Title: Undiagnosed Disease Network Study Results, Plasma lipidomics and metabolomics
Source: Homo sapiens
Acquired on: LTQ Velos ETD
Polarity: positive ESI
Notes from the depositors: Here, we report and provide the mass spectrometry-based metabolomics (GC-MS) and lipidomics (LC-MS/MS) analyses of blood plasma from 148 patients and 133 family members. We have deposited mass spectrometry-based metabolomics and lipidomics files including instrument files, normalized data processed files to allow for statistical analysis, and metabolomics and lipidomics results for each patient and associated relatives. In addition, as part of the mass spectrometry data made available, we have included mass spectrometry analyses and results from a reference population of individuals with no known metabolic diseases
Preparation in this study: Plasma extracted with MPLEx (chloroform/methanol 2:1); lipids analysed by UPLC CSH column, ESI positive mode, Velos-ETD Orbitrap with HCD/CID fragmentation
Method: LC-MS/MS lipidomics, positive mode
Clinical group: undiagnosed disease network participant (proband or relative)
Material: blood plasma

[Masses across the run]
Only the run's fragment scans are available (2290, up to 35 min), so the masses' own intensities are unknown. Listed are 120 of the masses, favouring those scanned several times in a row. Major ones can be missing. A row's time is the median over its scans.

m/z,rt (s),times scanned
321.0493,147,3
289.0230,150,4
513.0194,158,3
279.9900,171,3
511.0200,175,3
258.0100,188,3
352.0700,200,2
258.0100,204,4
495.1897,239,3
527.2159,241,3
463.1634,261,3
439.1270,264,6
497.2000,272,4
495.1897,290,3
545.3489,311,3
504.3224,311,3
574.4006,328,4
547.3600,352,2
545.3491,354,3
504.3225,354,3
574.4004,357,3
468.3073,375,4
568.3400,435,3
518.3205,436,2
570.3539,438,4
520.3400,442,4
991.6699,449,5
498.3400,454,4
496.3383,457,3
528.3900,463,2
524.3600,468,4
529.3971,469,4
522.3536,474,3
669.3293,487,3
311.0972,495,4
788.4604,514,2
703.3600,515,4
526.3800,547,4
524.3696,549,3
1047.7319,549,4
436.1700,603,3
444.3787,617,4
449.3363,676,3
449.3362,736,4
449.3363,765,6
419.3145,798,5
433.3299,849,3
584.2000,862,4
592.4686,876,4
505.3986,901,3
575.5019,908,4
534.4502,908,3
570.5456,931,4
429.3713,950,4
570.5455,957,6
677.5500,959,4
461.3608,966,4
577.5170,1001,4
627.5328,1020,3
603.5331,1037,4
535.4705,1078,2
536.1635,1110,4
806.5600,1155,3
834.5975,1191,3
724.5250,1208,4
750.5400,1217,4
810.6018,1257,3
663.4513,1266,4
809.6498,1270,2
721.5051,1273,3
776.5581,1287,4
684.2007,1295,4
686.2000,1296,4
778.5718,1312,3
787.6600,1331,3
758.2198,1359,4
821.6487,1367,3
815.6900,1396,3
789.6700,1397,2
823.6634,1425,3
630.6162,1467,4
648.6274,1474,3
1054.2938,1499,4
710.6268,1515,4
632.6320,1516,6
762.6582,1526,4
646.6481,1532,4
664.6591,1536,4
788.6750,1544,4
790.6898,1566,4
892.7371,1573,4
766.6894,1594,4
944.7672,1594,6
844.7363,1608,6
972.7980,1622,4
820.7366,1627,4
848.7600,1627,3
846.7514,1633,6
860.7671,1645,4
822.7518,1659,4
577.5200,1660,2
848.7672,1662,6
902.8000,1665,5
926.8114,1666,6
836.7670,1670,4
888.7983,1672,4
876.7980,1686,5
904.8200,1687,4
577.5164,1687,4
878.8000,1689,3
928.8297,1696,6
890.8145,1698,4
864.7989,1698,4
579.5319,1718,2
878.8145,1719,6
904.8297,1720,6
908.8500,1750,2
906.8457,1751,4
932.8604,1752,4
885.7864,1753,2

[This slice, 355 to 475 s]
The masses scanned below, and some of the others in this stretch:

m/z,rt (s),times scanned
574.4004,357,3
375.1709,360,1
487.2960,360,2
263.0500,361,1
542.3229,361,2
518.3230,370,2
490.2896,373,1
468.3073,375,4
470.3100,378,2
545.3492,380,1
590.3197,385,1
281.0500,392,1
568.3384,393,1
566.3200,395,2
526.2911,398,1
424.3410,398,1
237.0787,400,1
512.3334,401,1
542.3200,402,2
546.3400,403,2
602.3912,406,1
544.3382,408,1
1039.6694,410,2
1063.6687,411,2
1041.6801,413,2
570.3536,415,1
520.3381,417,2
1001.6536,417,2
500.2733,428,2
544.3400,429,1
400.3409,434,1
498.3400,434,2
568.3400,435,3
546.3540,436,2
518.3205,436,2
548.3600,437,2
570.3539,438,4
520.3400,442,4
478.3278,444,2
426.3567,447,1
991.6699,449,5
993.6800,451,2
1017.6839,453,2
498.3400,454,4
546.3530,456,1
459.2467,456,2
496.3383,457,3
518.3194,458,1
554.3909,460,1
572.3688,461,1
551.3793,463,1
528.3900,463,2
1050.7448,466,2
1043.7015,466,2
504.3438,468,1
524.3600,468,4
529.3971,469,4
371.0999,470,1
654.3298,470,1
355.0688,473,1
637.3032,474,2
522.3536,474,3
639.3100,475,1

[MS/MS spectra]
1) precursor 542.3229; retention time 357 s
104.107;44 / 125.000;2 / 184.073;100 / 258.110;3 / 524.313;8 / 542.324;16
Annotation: Fragments are those of a lysophosphatidylcholine. Mass fits LPC 20:5, C28H48NO7P, as [M+H]+.
Peak assignments: 104.107 = C5H14NO+; 184.073 = C5H15NO4P+; 524.313 = C28H47NO6P+ (H2O lost); 542.324 = precursor

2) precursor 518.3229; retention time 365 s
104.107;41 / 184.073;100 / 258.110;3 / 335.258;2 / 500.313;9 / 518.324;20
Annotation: [M+H]+ of LPC 18:3, C26H48NO7P (rule-based lipid annotation).
Peak assignments: 104.107 = C5H14NO+; 184.073 = C5H15NO4P+; 500.313 = C26H47NO6P+ (H2O lost); 518.324 = precursor

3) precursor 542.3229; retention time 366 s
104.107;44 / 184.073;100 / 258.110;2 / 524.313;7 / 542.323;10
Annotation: Lipid: LPC 20:5 (C28H48NO7P, [M+H]+). The chain is known only by its carbons and double bonds.
Peak assignments: 104.107 = C5H14NO+; 184.073 = C5H15NO4P+; 524.313 = C28H47NO6P+ (H2O lost); 542.323 = precursor

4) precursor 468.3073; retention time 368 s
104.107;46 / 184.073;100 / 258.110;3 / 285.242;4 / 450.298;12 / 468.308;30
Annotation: Fragments are those of a lysophosphatidylcholine. Mass fits LPC 14:0, C22H46NO7P, as [M+H]+. Branching and the place of the chain on the backbone are not determined.
Peak assignments: 104.107 = C5H14NO+; 184.073 = C5H15NO4P+; 450.298 = C22H45NO6P+ (H2O lost); 468.308 = precursor

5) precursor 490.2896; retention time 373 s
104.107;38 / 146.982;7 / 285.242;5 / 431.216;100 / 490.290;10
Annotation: Comes out with scan 4, and the two masses fit one molecule, C22H46NO7P, as [M+H]+ there and [M+Na]+ here. Lipid LPC 14:0 (C22H46NO7P, [M+Na]+), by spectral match. Belongs to lysophosphatidylcholine.
Peak assignments: 104.107 = C5H14NO+; 146.982 = C2H5NaO4P+; 285.242 = C17H33O3+; 431.216 = C19H37NaO7P+ (C3H9N lost); 490.290 = precursor

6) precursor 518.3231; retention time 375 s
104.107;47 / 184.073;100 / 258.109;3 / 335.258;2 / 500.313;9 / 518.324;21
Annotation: [M+H]+ of LPC 18:3, C26H48NO7P (rule-based lipid annotation).
Peak assignments: 104.107 = C5H14NO+; 184.073 = C5H15NO4P+; 500.313 = C26H47NO6P+ (H2O lost); 518.324 = precursor

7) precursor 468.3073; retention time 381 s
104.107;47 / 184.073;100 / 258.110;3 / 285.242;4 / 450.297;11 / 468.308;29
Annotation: Level 3: LPC 14:0 | C22H46NO7P | [M+H]+.
Peak assignments: 104.107 = C5H14NO+; 184.073 = C5H15NO4P+; 450.297 = C22H45NO6P+ (H2O lost); 468.308 = precursor

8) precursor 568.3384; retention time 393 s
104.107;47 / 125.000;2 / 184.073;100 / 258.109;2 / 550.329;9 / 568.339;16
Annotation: lysophosphatidylcholine; LPC 22:6; C30H50NO7P; [M+H]+. Double-bond position and branching are not determined.
Peak assignments: 104.107 = C5H14NO+; 184.073 = C5H15NO4P+; 550.329 = C30H49NO6P+ (H2O lost); 568.339 = precursor

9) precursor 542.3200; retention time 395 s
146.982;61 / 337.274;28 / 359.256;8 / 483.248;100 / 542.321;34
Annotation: Likely formula C26H50NO7P ([M+Na]+, ion C26H50NNaO7P+). Estimated probability 0.96. Likely class: Glycerophospholipids.
Peak assignments: 146.982 = C2H5NaO4P+; 337.274 = C21H37O3+; 359.256 = C21H36NaO3+; 483.248 = C23H41NaO7P+ (C3H9N lost); 542.321 = precursor

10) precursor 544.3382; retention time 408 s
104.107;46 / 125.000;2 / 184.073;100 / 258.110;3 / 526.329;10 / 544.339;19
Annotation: Level 3: LPC 20:4 | C28H50NO7P | [M+H]+.
Peak assignments: 104.107 = C5H14NO+; 184.073 = C5H15NO4P+; 526.329 = C28H49NO6P+ (H2O lost); 544.339 = precursor

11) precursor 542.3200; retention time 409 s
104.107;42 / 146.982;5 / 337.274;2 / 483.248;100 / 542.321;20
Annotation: Likely formula C26H50NO7P ([M+Na]+, ion C26H50NNaO7P+). Estimated probability 0.99.
Peak assignments: 104.107 = C5H14NO+; 146.982 = C2H5NaO4P+; 483.248 = C23H41NaO7P+ (C3H9N lost); 542.321 = precursor

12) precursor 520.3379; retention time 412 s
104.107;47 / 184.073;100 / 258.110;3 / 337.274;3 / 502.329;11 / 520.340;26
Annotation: [M+H]+ of LPC 18:2, C26H50NO7P (rule-based lipid annotation). The chain is known only by its carbons and double bonds.
Peak assignments: 104.107 = C5H14NO+; 184.073 = C5H15NO4P+; 502.329 = C26H49NO6P+ (H2O lost); 520.340 = precursor

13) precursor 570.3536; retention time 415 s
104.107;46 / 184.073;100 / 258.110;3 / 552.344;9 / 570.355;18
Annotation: [M+H]+ of LPC 22:5, C30H52NO7P (rule-based lipid annotation).
Peak assignments: 104.107 = C5H14NO+; 184.073 = C5H15NO4P+; 552.344 = C30H51NO6P+ (H2O lost); 570.355 = precursor

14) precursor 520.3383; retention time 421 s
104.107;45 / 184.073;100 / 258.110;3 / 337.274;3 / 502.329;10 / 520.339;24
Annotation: Lipid: LPC 18:2 (C26H50NO7P, [M+H]+). The chain is known only by its carbons and double bonds.
Peak assignments: 104.107 = C5H14NO+; 184.073 = C5H15NO4P+; 502.329 = C26H49NO6P+ (H2O lost); 520.339 = precursor

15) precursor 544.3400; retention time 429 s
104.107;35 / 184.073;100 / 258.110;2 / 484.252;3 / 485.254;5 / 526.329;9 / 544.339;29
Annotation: LPC 20:4, C28H50NO7P, [M+H]+; lysophosphatidylcholine by its class-specific fragments. The chain is known only by its carbons and double bonds.
Peak assignments: 104.107 = C5H14NO+; 184.073 = C5H15NO4P+; 526.329 = C28H49NO6P+ (H2O lost); 544.339 = precursor

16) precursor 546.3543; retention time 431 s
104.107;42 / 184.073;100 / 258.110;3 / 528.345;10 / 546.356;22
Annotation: Level 3: LPC 20:3 | C28H52NO7P | [M+H]+. Double-bond position and branching are not determined.
Peak assignments: 104.107 = C5H14NO+; 184.073 = C5H15NO4P+; 528.345 = C28H51NO6P+ (H2O lost); 546.356 = precursor

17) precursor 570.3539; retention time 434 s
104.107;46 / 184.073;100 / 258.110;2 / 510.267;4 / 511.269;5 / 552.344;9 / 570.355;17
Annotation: lysophosphatidylcholine; LPC 22:5; C30H52NO7P; [M+H]+. Double-bond position and branching are not determined.
Peak assignments: 104.107 = C5H14NO+; 184.073 = C5H15NO4P+; 552.344 = C30H51NO6P+ (H2O lost); 570.355 = precursor

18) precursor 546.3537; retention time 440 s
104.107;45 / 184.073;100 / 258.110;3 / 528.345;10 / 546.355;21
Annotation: LPC 20:3, C28H52NO7P, [M+H]+; lysophosphatidylcholine by its class-specific fragments.
Peak assignments: 104.107 = C5H14NO+; 184.073 = C5H15NO4P+; 528.345 = C28H51NO6P+ (H2O lost); 546.355 = precursor

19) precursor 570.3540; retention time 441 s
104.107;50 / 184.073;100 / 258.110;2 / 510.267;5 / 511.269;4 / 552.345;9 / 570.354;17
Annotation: [M+H]+ of LPC 22:5, C30H52NO7P (rule-based lipid annotation). The chain is known only by its carbons and double bonds.
Peak assignments: 104.107 = C5H14NO+; 184.073 = C5H15NO4P+; 552.345 = C30H51NO6P+ (H2O lost); 570.354 = precursor

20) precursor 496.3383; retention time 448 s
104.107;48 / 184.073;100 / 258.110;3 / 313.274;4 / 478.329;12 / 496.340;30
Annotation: [M+H]+ of LPC 16:0, C24H50NO7P (rule-based lipid annotation). Branching and the place of the chain on the backbone are not determined.
Peak assignments: 104.107 = C5H14NO+; 184.073 = C5H15NO4P+; 313.274 = C19H37O3+; 478.329 = C24H49NO6P+ (H2O lost); 496.340 = precursor

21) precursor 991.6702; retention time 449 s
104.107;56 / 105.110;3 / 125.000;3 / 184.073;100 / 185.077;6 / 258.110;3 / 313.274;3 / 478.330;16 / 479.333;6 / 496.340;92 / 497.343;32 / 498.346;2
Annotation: The ion is C48H101N2O14P2+. Estimated probability 0.98. Likely class: Glycerophospholipids.
Peak assignments: 104.107 = C5H14NO+; 184.073 = C5H15NO4P+

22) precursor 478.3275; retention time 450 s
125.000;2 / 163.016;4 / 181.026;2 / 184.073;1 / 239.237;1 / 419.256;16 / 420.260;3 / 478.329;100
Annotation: The ion is C24H49NO6P+. Estimated probability 0.99. Likely class: Glycerophospholipids.
Peak assignments: 125.000 = C2H6O4P+; 163.016 = C5H8O4P+; 181.026 = C5H10O5P+; 184.073 = C5H15NO4P+; 419.256 = C21H40O6P+ (C3H9N lost); 478.329 = precursor

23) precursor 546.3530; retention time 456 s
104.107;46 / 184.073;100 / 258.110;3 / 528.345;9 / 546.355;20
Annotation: Lipid: LPC 20:3 (C28H52NO7P, [M+H]+).
Peak assignments: 104.107 = C5H14NO+; 184.073 = C5H15NO4P+; 528.345 = C28H51NO6P+ (H2O lost); 546.355 = precursor

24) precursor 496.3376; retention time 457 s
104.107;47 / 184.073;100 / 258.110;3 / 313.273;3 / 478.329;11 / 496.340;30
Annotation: Fragments are those of a lysophosphatidylcholine. Mass fits LPC 16:0, C24H50NO7P, as [M+H]+. Branching and the place of the chain on the backbone are not determined.
Peak assignments: 104.107 = C5H14NO+; 184.073 = C5H15NO4P+; 478.329 = C24H49NO6P+ (H2O lost); 496.340 = precursor

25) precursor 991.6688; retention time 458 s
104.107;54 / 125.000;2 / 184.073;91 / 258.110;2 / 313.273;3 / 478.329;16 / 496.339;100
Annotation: The ion is C48H101N2O14P2+. Estimated probability 0.99. Likely class: Glycerophospholipids.
Peak assignments: 104.107 = C5H14NO+; 184.073 = C5H15NO4P+; 496.339 = C24H51NO7P+

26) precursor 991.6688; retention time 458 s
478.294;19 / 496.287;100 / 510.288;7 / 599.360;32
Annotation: The ion is C48H101N2O14P2+. A better scan would help confirm this. Estimated probability 0.96.
Peak assignments: 478.294 = C30H40NO4+; 510.288 = C27H46NO4P2+

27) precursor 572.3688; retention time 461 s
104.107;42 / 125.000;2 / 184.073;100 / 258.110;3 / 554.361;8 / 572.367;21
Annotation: LPC 22:4, C30H54NO7P, [M+H]+; lysophosphatidylcholine by its class-specific fragments. Double-bond position and branching are not determined.
Peak assignments: 104.107 = C5H14NO+; 184.073 = C5H15NO4P+; 554.361 = C30H53NO6P+ (H2O lost); 572.367 = precursor

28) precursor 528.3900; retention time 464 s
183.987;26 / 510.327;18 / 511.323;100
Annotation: Best ion formula, uncertain: C29H54NO7+. A better scan would help confirm this. Much of the strong signal is not assigned to this ion.

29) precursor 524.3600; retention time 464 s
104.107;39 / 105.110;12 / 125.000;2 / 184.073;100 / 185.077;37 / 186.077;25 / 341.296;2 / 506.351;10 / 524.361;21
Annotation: Best ion formula, uncertain: C26H53NO7P+. The selected precursor is its M+2 isotope peak. Estimated probability 0.76.

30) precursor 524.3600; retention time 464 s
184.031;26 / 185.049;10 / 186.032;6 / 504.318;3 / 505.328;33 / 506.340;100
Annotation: Best ion formula, uncertain: C26H53NO7P+. The selected precursor is its M+2 isotope peak.

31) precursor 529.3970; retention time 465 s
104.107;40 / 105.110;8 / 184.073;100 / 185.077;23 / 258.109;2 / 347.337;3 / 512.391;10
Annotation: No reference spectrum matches. Candidate ion formulas, none certain: C25H58N2O7P+ 0.14. By mass alone: 104.107 C5H14NO+. Commonly read as 104.107 (choline), though other structures fit.

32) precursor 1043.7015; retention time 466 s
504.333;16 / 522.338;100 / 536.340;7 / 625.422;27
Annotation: The ion is C52H105N2O14P2+. A better scan would help confirm this. Much of the strong signal is not assigned to this ion.

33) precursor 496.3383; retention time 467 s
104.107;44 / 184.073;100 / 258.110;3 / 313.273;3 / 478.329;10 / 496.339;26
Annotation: lysophosphatidylcholine; LPC 16:0; C24H50NO7P; [M+H]+.
Peak assignments: 104.107 = C5H14NO+; 184.073 = C5H15NO4P+; 478.329 = C24H49NO6P+ (H2O lost); 496.339 = precursor

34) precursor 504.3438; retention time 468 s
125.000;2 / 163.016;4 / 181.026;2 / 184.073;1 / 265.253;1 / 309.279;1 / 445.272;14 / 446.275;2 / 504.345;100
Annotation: The ion is C26H51NO6P+. Estimated probability 0.98. Likely class: Glycerophospholipids.
Peak assignments: 125.000 = C2H6O4P+; 163.016 = C5H8O4P+; 181.026 = C5H10O5P+; 184.073 = C5H15NO4P+; 265.253 = C18H33O+; 445.272 = C23H42O6P+ (C3H9N lost); 504.345 = precursor

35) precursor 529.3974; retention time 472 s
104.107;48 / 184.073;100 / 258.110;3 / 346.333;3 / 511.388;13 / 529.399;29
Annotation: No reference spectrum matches. Candidate ion formulas, none certain: C32H53N2O4+ 0.82. If right, neutral C32H52N2O4, [M+H]+. Assuming C32H53N2O4+: assigned product ions: 511.388 C32H51N2O3+, 104.107 C5H14NO+. Neutral losses: H2O to 511.388.

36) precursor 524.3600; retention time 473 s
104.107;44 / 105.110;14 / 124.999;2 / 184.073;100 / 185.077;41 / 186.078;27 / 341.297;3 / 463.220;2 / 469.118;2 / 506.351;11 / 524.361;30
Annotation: The ion is C26H53NO7P+. Estimated probability 0.96. Likely class: Glycerophospholipids. The selected precursor is its M+2 isotope peak.

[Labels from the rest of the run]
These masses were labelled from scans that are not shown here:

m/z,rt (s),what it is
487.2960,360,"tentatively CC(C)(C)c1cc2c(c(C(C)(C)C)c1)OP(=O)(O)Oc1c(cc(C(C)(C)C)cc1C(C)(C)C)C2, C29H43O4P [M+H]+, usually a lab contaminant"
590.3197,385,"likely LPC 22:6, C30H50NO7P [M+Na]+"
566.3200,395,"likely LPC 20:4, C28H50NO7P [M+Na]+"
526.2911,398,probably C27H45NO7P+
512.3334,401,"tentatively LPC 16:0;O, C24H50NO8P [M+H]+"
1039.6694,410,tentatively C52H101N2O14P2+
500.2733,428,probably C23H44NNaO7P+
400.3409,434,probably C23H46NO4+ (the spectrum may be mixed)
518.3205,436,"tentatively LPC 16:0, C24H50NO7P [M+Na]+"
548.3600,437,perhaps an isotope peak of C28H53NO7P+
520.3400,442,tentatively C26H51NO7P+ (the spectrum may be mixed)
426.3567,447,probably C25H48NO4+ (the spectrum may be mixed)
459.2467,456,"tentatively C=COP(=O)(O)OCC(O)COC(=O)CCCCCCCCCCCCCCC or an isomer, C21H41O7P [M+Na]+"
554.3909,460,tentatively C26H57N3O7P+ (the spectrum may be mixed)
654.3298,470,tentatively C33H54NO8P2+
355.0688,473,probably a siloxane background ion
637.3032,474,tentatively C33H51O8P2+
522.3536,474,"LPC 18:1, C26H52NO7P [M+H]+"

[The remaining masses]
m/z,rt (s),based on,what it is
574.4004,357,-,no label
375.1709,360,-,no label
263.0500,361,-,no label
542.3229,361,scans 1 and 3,"LPC 20:5, C28H48NO7P [M+H]+"
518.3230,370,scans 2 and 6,"LPC 18:3, C26H48NO7P [M+H]+"
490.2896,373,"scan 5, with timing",probably [M+Na]+ of the molecule that gives 468.3073 (LPC 14:0)
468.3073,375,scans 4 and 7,"LPC 14:0, C22H46NO7P [M+H]+"
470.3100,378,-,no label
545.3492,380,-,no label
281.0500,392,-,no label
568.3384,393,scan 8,"LPC 22:6, C30H50NO7P [M+H]+"
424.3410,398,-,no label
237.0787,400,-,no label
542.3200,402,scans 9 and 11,probably C26H50NO7P [M+Na]+
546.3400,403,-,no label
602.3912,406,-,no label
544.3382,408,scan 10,"LPC 20:4, C28H50NO7P [M+H]+"
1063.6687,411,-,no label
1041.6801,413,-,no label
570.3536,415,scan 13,"LPC 22:5, C30H52NO7P [M+H]+"
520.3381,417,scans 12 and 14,"LPC 18:2, C26H50NO7P [M+H]+"
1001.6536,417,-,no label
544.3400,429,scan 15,"LPC 20:4, C28H50NO7P [M+H]+"
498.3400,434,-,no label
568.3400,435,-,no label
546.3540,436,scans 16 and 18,"LPC 20:3, C28H52NO7P [M+H]+"
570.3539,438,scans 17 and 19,"LPC 22:5, C30H52NO7P [M+H]+"
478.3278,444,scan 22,C24H49NO6P+
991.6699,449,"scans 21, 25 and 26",C48H101N2O14P2+
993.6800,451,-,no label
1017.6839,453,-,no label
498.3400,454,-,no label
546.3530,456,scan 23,"LPC 20:3, C28H52NO7P [M+H]+"
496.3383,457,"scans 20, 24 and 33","LPC 16:0, C24H50NO7P [M+H]+"
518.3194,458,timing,probably [M+Na]+ of the molecule that gives 496.3383 (LPC 16:0)
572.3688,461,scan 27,"LPC 22:4, C30H54NO7P [M+H]+"
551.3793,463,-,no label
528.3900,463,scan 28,tentatively C29H54NO7+ (the spectrum may be mixed)
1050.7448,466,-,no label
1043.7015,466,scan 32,probably C52H105N2O14P2+ (the spectrum may be mixed)
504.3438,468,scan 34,C26H51NO6P+
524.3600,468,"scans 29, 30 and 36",perhaps an isotope peak of C26H53NO7P+
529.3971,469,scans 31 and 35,no label
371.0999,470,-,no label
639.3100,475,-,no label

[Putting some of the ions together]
- At 375 s, 2 masses probably come from one molecule, LPC 14:0 (C22H46NO7P): 468.3073 [M+H]+ and 490.2896 [M+Na]+.
- At 457 s, 2 masses probably come from one molecule, LPC 16:0 (C24H50NO7P): 496.3383 [M+H]+ and 518.3194 [M+Na]+.